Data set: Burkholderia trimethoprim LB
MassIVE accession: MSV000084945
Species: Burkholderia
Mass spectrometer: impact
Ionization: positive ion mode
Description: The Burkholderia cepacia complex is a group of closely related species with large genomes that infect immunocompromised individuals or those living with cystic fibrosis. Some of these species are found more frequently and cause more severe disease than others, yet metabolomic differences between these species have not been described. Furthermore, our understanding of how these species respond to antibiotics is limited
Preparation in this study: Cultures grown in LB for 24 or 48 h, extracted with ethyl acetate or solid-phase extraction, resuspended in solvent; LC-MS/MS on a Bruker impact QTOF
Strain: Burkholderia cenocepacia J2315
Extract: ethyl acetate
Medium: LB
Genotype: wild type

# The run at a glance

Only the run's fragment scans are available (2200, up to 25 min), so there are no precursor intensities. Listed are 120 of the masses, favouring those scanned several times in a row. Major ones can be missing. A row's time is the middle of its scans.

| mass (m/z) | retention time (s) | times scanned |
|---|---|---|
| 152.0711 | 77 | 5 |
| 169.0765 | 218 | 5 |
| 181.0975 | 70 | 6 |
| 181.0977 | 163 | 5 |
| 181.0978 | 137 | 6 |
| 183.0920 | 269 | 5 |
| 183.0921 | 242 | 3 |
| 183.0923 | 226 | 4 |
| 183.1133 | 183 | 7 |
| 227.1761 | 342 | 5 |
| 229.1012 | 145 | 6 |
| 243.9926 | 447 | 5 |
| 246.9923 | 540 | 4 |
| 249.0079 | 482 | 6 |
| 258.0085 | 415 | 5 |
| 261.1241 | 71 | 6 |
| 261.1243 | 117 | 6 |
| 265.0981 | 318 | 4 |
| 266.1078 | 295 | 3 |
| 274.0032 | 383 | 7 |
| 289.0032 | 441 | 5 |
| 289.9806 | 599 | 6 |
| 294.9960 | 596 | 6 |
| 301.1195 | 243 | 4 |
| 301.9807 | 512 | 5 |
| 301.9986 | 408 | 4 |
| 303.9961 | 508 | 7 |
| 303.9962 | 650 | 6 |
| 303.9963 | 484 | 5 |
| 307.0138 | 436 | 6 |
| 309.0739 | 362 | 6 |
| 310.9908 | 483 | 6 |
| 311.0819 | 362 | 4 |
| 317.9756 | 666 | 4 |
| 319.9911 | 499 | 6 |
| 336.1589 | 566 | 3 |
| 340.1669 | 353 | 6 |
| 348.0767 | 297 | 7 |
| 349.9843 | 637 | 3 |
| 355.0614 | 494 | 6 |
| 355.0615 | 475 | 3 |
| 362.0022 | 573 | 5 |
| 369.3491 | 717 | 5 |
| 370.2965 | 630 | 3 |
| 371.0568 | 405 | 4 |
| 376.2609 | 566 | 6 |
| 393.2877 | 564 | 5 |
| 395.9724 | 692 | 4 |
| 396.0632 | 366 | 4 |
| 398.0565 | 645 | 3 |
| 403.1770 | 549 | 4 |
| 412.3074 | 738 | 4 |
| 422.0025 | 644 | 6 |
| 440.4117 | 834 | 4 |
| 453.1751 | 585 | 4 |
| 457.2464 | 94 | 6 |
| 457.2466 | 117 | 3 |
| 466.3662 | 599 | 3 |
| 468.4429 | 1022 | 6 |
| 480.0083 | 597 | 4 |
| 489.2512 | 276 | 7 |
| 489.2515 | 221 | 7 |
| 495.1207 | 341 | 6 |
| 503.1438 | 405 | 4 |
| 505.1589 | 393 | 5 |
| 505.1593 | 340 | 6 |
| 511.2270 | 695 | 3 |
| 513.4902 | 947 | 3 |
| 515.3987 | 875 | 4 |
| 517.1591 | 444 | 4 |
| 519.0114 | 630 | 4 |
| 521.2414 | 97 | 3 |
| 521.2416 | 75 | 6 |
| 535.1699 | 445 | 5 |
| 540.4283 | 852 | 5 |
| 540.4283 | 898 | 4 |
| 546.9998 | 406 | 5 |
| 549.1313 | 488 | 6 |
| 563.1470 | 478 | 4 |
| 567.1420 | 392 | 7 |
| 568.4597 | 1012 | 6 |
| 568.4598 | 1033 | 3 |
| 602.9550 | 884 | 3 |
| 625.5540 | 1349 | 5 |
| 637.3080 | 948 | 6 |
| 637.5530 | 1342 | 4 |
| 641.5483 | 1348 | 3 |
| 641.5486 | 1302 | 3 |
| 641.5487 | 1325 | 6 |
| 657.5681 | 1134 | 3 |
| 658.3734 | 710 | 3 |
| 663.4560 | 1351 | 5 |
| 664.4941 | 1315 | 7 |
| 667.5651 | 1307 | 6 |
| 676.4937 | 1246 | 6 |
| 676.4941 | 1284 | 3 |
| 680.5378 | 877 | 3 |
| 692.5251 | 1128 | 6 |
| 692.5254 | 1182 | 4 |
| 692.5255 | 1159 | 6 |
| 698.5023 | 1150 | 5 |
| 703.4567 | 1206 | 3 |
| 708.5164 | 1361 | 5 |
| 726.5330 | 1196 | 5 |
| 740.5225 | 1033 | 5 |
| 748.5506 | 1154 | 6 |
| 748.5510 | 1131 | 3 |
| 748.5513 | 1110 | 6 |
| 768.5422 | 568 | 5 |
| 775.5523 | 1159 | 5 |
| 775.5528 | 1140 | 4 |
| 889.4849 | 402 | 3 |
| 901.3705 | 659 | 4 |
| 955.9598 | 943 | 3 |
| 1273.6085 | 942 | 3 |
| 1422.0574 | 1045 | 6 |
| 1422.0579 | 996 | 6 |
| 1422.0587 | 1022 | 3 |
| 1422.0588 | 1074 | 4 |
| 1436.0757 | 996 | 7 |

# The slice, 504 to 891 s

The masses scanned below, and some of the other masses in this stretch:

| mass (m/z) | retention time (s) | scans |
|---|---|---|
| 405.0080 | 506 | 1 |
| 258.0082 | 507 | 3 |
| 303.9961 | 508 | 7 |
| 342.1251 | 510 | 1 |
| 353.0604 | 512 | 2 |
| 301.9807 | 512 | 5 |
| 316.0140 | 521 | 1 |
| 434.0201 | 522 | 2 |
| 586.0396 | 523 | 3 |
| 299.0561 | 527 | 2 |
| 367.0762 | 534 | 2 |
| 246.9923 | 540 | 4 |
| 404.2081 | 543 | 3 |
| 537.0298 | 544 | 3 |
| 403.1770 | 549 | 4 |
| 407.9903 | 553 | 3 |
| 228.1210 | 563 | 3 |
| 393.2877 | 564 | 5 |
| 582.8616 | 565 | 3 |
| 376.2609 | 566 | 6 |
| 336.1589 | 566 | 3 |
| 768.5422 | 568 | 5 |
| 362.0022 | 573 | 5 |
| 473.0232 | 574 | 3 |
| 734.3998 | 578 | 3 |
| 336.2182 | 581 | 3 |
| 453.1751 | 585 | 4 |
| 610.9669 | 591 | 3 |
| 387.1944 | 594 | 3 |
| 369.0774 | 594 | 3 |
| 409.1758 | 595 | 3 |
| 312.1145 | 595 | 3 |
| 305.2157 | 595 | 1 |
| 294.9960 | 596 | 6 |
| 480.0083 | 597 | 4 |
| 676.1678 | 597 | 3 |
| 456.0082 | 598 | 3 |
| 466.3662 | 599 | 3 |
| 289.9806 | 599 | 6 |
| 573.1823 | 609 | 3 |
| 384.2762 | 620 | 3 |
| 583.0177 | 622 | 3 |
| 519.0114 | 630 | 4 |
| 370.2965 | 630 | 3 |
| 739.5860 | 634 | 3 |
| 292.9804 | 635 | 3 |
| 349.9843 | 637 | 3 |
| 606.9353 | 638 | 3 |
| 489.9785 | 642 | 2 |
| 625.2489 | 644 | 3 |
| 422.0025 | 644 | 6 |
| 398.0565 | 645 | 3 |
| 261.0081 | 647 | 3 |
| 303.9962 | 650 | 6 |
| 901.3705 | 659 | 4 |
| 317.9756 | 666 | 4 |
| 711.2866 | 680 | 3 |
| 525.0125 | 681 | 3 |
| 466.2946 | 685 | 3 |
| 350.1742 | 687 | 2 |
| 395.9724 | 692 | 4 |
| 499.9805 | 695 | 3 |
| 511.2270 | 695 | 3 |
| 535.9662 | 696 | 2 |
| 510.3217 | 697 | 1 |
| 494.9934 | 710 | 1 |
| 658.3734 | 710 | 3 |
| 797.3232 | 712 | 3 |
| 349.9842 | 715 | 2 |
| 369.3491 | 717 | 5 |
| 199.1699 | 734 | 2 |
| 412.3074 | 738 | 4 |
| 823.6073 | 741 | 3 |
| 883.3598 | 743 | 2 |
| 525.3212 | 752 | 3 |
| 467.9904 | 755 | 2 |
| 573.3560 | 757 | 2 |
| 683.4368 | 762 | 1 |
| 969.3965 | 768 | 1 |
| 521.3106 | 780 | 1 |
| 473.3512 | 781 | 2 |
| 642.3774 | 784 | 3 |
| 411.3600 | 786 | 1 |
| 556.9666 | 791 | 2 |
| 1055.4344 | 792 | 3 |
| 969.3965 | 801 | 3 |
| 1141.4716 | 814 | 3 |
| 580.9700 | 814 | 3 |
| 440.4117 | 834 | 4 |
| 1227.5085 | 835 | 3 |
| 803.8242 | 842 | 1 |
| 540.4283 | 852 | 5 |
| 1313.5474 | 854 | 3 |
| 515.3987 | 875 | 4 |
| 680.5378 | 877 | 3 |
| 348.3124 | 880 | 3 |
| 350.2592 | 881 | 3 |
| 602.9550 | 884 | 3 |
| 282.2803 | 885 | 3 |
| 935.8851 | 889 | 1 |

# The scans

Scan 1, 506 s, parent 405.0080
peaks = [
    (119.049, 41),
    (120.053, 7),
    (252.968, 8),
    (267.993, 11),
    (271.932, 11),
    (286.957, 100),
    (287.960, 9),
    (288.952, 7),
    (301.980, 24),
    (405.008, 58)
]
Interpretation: Reads as inorganic or metal-containing ion. A better scan would help confirm this.

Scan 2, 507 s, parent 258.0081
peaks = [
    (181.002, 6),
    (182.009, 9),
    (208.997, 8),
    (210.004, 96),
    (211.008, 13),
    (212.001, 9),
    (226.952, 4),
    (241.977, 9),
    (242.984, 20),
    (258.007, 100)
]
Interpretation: Mass differences fit CH4S to 210.004. Ion formula probably C10H12NOS3+.
Ranked candidates for C10H11NOS3 [M+H]+:
  CSc1cc(O)c(SC)c2sc(C)nc12 (in silico), p=0.13
  none of these, p=0.87

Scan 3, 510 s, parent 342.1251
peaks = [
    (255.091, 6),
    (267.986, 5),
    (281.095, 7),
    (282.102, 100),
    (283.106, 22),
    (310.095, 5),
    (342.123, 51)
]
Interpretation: Ion C21H16N3O2+, likely [M+H]+ of C21H15N3O2; structure open.
Ranked candidates for C21H15N3O2 [M+H]+:
  COC(=O)c1cc2c([nH]c3ccccc32)c(-c2c[nH]c3ccccc23)n1, p=0.45
  COC(=O)c1cc2c([nH]c3ccccc32)c(-c2cc3ccccc3[nH]2)n1, p=0.17
  none of these, p=0.38

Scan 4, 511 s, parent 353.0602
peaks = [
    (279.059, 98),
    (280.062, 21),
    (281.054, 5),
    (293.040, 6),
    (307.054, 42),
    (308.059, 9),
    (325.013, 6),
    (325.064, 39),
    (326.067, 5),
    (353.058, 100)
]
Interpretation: Mass differences fit CO to 325.064, CH2O2 to 307.054, C2H2O3 to 279.059. Ion C18H13N2O4S+, likely [M+H]+ of C18H12N2O4S; structure open. A better scan would help confirm this.

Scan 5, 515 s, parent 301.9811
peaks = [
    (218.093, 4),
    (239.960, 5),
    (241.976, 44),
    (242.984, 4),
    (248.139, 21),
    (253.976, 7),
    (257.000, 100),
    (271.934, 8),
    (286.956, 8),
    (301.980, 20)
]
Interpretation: Candidate ion formulas, none certain: C12H10Cl2NO2S+, score 0.66. The first would be C12H9Cl2NO2S as [M+H]+. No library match.

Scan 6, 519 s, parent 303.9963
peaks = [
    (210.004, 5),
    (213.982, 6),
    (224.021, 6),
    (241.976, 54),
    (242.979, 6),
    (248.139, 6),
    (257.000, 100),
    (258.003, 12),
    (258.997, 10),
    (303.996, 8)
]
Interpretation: Candidate ion formulas, none certain: C12H12Cl2NO2S+, score 0.21. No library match.

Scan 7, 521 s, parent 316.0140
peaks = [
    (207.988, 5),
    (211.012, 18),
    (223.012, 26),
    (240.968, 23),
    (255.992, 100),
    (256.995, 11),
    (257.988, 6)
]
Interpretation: Mass differences fit C2H4O2 to 255.992. Ion formula probably C12H14NO3S3+.

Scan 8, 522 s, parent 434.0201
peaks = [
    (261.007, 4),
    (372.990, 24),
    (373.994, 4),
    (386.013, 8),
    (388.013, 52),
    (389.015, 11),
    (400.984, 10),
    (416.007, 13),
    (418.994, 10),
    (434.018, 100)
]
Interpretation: Mass differences fit H2O to 416.007, CH2O2 to 388.013. Formula: undetermined. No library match.

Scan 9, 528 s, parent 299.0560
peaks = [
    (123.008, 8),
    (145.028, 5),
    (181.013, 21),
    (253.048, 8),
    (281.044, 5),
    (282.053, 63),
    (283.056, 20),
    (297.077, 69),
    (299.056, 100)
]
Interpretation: Mass differences fit CH2O2 to 253.048. Ion C16H11O6+, likely [M+H]+ of C16H10O6; structure open.
Ranked candidates for C16H10O6 [M+H]+:
  Irisone B, O=c1c(-c2ccccc2O)coc2cc3c(c(O)c12)OCO3, p=0.27
  Irilone, O=c1c(-c2ccc(O)cc2)coc2cc3c(c(O)c12)OCO3, p=0.10
  O=c1cc(-c2ccccc2O)oc2cc3c(c(O)c12)OCO3 (in silico), p=0.06
  none of these, p=0.57

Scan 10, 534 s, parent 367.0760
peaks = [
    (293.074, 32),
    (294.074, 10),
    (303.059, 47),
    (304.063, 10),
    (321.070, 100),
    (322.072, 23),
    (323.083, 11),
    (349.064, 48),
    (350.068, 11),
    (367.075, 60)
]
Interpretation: Mass differences fit H2O to 349.064, CH2O2 to 321.070, CH2O2 + H2O to 303.059, C2H2O3 to 293.074. Ion C19H15N2O4S+, likely [M+H]+ of C19H14N2O4S; structure open.

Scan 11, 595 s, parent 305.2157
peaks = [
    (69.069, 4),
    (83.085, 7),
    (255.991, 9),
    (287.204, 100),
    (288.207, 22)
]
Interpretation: Mass differences fit H2O to 287.204. Ion formula probably C16H33O3S+.

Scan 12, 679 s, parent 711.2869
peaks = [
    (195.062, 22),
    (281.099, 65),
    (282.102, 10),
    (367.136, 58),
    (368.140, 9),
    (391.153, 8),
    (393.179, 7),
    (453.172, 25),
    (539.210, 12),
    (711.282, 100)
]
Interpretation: Composition C32H48NaO16+; not identified further.

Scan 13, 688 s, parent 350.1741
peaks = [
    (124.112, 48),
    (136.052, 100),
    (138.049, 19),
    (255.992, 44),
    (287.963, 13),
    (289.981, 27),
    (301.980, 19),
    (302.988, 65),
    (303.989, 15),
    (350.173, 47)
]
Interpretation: Fragments with one fitting formula: 124.112 C8H14N+. Formula: undetermined. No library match.

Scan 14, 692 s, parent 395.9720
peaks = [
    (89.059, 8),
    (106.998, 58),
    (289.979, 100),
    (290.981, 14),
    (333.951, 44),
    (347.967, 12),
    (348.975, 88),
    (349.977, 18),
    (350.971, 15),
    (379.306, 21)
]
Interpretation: Reads as inorganic or metal-containing ion.

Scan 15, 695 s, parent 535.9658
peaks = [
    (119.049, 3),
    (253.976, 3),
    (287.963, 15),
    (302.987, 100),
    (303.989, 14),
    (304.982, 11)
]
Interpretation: Reads as inorganic or metal-containing ion.

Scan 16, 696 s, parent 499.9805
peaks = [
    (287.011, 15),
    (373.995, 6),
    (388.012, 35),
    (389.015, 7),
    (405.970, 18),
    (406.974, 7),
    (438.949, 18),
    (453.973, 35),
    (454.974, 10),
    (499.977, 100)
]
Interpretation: Reads as inorganic or metal-containing ion. A better scan would help confirm this.

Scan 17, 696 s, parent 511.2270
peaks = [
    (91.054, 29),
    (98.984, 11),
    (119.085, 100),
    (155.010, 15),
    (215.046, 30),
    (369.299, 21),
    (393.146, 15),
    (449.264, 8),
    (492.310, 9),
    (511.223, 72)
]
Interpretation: Ion formula probably C29H36O6P+. A better scan would help confirm this.

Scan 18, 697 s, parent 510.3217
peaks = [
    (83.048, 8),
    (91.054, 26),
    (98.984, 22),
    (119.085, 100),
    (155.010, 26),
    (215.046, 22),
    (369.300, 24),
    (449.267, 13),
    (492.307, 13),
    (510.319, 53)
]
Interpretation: Mass differences fit H2O to 492.307, C2H8NO4P to 369.300. Ion formula probably C24H49NO8P+. A better scan would help confirm this.

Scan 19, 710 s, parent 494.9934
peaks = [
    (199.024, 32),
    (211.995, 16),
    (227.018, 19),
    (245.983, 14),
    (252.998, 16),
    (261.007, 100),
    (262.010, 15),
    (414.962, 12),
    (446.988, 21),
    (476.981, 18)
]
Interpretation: Probably not a sample metabolite as such: iron adduct ion, FeC18H17NO10S+.

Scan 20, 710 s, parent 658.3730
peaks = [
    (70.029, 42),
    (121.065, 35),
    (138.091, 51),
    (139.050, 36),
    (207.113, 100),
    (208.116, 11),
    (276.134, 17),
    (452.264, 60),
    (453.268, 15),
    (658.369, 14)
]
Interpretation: Fragments with one fitting formula: 139.050 C6H7N2O2+, 138.091 C8H12NO+, 121.065 C8H9O+, 70.029 C3H4NO+. Formula: undetermined. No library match.

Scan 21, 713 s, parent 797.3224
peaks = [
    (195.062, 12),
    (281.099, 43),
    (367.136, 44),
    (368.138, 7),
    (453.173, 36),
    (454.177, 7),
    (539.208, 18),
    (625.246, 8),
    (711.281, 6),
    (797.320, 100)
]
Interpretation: Ion C36H54NaO18+, likely [M+Na]+ of C36H54O18; structure open. Class: Carboxylic acids and derivatives.
Ranked candidates for C36H54O18 [M+Na]+:
  CC1CC(=O)OC(C)CC(=O)OC(C)CC(=O)OC(C)CC(=O)OC(C)CC(=O)OC(C)CC(=O)OC(C)CC(=O)OC(C)CC(=O)OC(C)CC(=O)O1 (in silico), p=0.18
  none of these, p=0.82

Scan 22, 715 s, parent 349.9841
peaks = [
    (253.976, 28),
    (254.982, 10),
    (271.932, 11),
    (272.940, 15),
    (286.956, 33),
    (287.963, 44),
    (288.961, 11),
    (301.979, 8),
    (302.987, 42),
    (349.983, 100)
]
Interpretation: Reads as inorganic or metal-containing ion.

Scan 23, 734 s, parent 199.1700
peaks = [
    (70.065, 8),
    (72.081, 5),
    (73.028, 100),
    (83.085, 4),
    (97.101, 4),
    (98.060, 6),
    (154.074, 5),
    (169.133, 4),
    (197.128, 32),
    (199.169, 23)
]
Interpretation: Probably FA 12:1, C12H22O2, as [M+H]+.

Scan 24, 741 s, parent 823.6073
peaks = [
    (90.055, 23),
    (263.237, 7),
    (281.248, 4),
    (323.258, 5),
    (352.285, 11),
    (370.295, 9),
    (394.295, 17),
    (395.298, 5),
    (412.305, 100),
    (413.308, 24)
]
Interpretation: Composition C46H83N2O10+; not identified further.

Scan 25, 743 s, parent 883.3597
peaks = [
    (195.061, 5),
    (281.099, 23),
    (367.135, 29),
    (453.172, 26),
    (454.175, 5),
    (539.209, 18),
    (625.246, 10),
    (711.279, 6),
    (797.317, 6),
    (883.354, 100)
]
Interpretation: Ion formula probably C40H60NaO20+. Class: Carboxylic acids and derivatives.

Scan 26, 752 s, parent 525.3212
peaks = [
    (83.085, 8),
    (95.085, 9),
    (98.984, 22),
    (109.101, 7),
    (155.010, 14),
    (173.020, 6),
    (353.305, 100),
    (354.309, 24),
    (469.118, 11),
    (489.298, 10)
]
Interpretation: Ion C25H50O9P+, likely [M+H]+ of C25H49O9P; structure open. Class: Glycerophospholipids.

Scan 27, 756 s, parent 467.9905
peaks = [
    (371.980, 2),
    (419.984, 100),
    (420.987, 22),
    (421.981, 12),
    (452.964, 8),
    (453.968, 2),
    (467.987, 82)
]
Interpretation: Reads as inorganic or metal-containing ion.

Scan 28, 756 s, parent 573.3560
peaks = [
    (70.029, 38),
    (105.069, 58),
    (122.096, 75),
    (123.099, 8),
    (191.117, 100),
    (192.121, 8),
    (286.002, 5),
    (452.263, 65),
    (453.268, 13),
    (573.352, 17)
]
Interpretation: Fragments with one fitting formula: 122.096 C8H12N+, 105.069 C8H9+, 70.029 C3H4NO+. Formula: undetermined. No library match.

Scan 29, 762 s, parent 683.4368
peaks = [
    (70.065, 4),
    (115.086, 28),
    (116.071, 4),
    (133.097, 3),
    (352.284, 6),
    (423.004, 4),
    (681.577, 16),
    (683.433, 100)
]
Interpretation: Fragments with one fitting formula: 133.097 C5H13N2O2+, 116.071 C5H10NO2+, 115.086 C5H11N2O+, 70.065 C4H8N+. Formula: undetermined. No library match.

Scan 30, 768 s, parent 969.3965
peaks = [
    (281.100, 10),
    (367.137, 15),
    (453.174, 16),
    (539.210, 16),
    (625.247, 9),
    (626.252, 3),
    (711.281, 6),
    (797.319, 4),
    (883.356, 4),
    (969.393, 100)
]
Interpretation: Ion C44H66NaO22+, likely [M+Na]+ of C44H66O22; structure open.
Ranked candidates for C44H66O22 [M+Na]+:
  CC1CC(=O)OC(C)CC(=O)OC(C)CC(=O)OC(C)CC(=O)OC(C)CC(=O)OC(C)CC(=O)OC(C)CC(=O)OC(C)CC(=O)OC(C)CC(=O)OC(C)CC(=O)OC(C)CC(=O)O1 (in silico), p=0.18
  none of these, p=0.82

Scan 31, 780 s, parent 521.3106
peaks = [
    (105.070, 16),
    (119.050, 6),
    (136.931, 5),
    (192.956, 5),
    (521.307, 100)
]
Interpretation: Ion formula probably C27H46NaO8+. A better scan would help confirm this.

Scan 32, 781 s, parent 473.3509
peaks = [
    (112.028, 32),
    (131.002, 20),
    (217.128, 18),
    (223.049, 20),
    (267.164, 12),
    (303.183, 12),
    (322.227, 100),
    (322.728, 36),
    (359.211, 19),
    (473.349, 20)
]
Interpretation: Formula: undetermined. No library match.

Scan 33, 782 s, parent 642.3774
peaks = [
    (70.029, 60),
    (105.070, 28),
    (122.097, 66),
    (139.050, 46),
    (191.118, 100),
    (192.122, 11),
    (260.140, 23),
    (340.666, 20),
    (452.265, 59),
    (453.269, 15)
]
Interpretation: Fragments with one fitting formula: 139.050 C6H7N2O2+, 122.097 C8H12N+, 105.070 C8H9+, 70.029 C3H4NO+. Formula: undetermined. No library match.

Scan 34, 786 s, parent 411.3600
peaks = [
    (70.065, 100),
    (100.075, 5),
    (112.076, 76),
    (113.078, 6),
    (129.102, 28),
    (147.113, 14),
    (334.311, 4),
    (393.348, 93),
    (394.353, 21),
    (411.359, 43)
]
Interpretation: Ion C24H47N2O3+, likely [M+H]+ of C24H46N2O3; structure open.

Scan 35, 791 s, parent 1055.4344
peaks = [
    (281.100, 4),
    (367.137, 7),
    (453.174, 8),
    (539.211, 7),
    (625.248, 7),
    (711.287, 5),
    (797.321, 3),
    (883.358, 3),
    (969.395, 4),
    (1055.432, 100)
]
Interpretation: Ion formula probably C48H72NaO24+. Class: Carboxylic acids and derivatives.

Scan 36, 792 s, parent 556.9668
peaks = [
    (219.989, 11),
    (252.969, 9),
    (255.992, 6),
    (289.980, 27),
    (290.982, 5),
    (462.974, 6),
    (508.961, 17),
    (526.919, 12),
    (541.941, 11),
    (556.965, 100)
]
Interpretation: Reads as inorganic or metal-containing ion.

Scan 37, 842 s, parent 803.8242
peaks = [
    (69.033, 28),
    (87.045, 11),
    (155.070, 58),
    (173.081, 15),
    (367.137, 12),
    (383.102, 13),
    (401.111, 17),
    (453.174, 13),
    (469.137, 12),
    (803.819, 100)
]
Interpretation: Fragments with one fitting formula: 173.081 C8H13O4+, 155.070 C8H11O3+, 87.045 C4H7O2+, 69.033 C4H5O+. Formula: undetermined. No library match.

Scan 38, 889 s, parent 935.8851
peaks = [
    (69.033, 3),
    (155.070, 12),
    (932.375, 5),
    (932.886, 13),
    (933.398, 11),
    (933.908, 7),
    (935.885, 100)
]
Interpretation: Fragments with one fitting formula: 155.070 C8H11O3+, 69.033 C4H5O+. Formula: undetermined. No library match.

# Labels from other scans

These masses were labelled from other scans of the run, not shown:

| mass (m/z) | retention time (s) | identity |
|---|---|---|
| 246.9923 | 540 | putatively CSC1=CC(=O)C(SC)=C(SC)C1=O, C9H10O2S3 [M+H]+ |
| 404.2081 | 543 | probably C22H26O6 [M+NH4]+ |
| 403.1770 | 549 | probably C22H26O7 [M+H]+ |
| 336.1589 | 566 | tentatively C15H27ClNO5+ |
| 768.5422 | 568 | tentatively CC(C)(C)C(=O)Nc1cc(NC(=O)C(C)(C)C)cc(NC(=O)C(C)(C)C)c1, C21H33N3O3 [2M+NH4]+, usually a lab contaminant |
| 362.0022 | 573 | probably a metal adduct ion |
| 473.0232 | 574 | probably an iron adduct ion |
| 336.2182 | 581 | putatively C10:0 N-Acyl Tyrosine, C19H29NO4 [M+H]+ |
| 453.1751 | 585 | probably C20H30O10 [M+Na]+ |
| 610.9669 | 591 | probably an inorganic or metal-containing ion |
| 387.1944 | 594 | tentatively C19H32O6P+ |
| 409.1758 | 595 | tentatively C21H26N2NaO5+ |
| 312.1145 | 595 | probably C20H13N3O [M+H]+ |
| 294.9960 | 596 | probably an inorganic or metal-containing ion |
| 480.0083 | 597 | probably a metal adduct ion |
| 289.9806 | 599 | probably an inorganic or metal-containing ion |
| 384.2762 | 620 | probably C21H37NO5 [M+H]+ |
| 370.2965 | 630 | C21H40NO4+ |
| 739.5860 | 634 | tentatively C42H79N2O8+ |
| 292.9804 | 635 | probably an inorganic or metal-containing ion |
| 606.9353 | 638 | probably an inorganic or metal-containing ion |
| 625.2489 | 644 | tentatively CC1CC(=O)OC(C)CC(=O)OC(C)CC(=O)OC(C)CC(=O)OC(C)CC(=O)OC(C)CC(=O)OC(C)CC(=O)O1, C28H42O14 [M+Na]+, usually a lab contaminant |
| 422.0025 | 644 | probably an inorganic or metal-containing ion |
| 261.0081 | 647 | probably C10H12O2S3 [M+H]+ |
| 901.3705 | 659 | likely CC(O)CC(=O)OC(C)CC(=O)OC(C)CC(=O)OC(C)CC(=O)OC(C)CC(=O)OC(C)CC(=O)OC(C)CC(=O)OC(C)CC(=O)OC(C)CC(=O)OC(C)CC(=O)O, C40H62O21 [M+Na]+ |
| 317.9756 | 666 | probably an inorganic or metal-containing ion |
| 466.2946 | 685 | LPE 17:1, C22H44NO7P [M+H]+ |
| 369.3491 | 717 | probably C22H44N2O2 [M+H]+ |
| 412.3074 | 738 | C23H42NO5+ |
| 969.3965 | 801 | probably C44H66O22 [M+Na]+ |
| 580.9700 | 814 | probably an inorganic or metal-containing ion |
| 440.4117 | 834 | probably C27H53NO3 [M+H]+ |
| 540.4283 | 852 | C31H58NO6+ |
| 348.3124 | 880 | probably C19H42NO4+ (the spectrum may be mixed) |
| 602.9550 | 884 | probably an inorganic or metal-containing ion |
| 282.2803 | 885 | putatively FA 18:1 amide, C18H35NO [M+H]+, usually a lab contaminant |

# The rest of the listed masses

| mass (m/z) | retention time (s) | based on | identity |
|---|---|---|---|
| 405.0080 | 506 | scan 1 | probably an inorganic or metal-containing ion |
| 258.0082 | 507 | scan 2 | tentatively C10H12NOS3+ |
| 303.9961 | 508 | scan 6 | unassigned |
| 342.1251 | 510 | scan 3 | probably C21H15N3O2 [M+H]+ |
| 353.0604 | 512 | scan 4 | probably C18H12N2O4S [M+H]+ |
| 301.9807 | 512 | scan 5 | unassigned |
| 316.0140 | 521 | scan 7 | tentatively C12H14NO3S3+ |
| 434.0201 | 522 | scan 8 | unassigned |
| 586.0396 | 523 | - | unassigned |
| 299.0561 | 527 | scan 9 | probably C16H10O6 [M+H]+ |
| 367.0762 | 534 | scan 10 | probably C19H14N2O4S [M+H]+ |
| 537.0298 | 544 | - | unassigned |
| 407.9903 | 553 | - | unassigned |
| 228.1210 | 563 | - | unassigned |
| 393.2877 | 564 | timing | probably [M+NH4]+ of the molecule that gives 768.5422 (C21H33N3O3), usually a lab contaminant |
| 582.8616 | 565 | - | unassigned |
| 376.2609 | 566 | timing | probably [M+H]+ of the molecule that gives 768.5422 (C21H33N3O3), usually a lab contaminant |
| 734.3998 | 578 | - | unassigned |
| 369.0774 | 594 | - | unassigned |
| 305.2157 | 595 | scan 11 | tentatively C16H33O3S+ |
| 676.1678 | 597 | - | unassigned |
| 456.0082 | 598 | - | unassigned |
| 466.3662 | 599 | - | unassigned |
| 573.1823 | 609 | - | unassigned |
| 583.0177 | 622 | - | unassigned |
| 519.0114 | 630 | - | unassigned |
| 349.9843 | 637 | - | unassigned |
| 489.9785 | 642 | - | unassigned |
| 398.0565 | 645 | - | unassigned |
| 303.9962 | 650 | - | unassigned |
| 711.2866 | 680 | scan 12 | C32H48NaO16+ |
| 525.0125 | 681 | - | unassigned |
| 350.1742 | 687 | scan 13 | unassigned |
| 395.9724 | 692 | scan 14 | probably an inorganic or metal-containing ion |
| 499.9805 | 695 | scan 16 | probably an inorganic or metal-containing ion |
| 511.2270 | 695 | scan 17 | tentatively C29H36O6P+ |
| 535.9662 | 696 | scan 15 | probably an inorganic or metal-containing ion |
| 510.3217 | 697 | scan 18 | tentatively C24H49NO8P+ |
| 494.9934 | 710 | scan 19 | probably an iron adduct ion |
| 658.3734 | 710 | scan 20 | unassigned |
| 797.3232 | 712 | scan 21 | probably C36H54O18 [M+Na]+ |
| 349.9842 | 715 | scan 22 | probably an inorganic or metal-containing ion |
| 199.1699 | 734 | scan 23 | likely FA 12:1, C12H22O2 [M+H]+ |
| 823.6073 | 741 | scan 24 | C46H83N2O10+ |
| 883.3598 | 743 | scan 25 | tentatively C40H60NaO20+ |
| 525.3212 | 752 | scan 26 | probably C25H49O9P [M+H]+ |
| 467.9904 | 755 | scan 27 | probably an inorganic or metal-containing ion |
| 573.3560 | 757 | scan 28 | unassigned |
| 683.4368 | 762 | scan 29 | unassigned |
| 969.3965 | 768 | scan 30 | probably C44H66O22 [M+Na]+ |
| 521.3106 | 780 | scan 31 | tentatively C27H46NaO8+ |
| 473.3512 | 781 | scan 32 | unassigned |
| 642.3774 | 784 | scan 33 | unassigned |
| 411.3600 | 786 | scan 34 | probably C24H46N2O3 [M+H]+ |
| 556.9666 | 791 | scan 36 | probably an inorganic or metal-containing ion |
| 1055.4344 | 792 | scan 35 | tentatively C48H72NaO24+ |
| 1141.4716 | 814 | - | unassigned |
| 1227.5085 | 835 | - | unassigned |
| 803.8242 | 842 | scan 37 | unassigned |
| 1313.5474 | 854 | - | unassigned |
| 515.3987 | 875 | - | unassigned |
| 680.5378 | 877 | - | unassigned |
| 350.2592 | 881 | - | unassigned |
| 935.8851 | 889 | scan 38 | unassigned |

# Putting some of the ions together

- At 568 s, 3 masses probably come from one molecule, tentatively CC(C)(C)C(=O)Nc1cc(NC(=O)C(C)(C)C)cc(NC(=O)C(C)(C)C)c1 (C21H33N3O3), usually a lab contaminant: 768.5422 [2M+NH4]+, 376.2609 [M+H]+ and 393.2877 [M+NH4]+.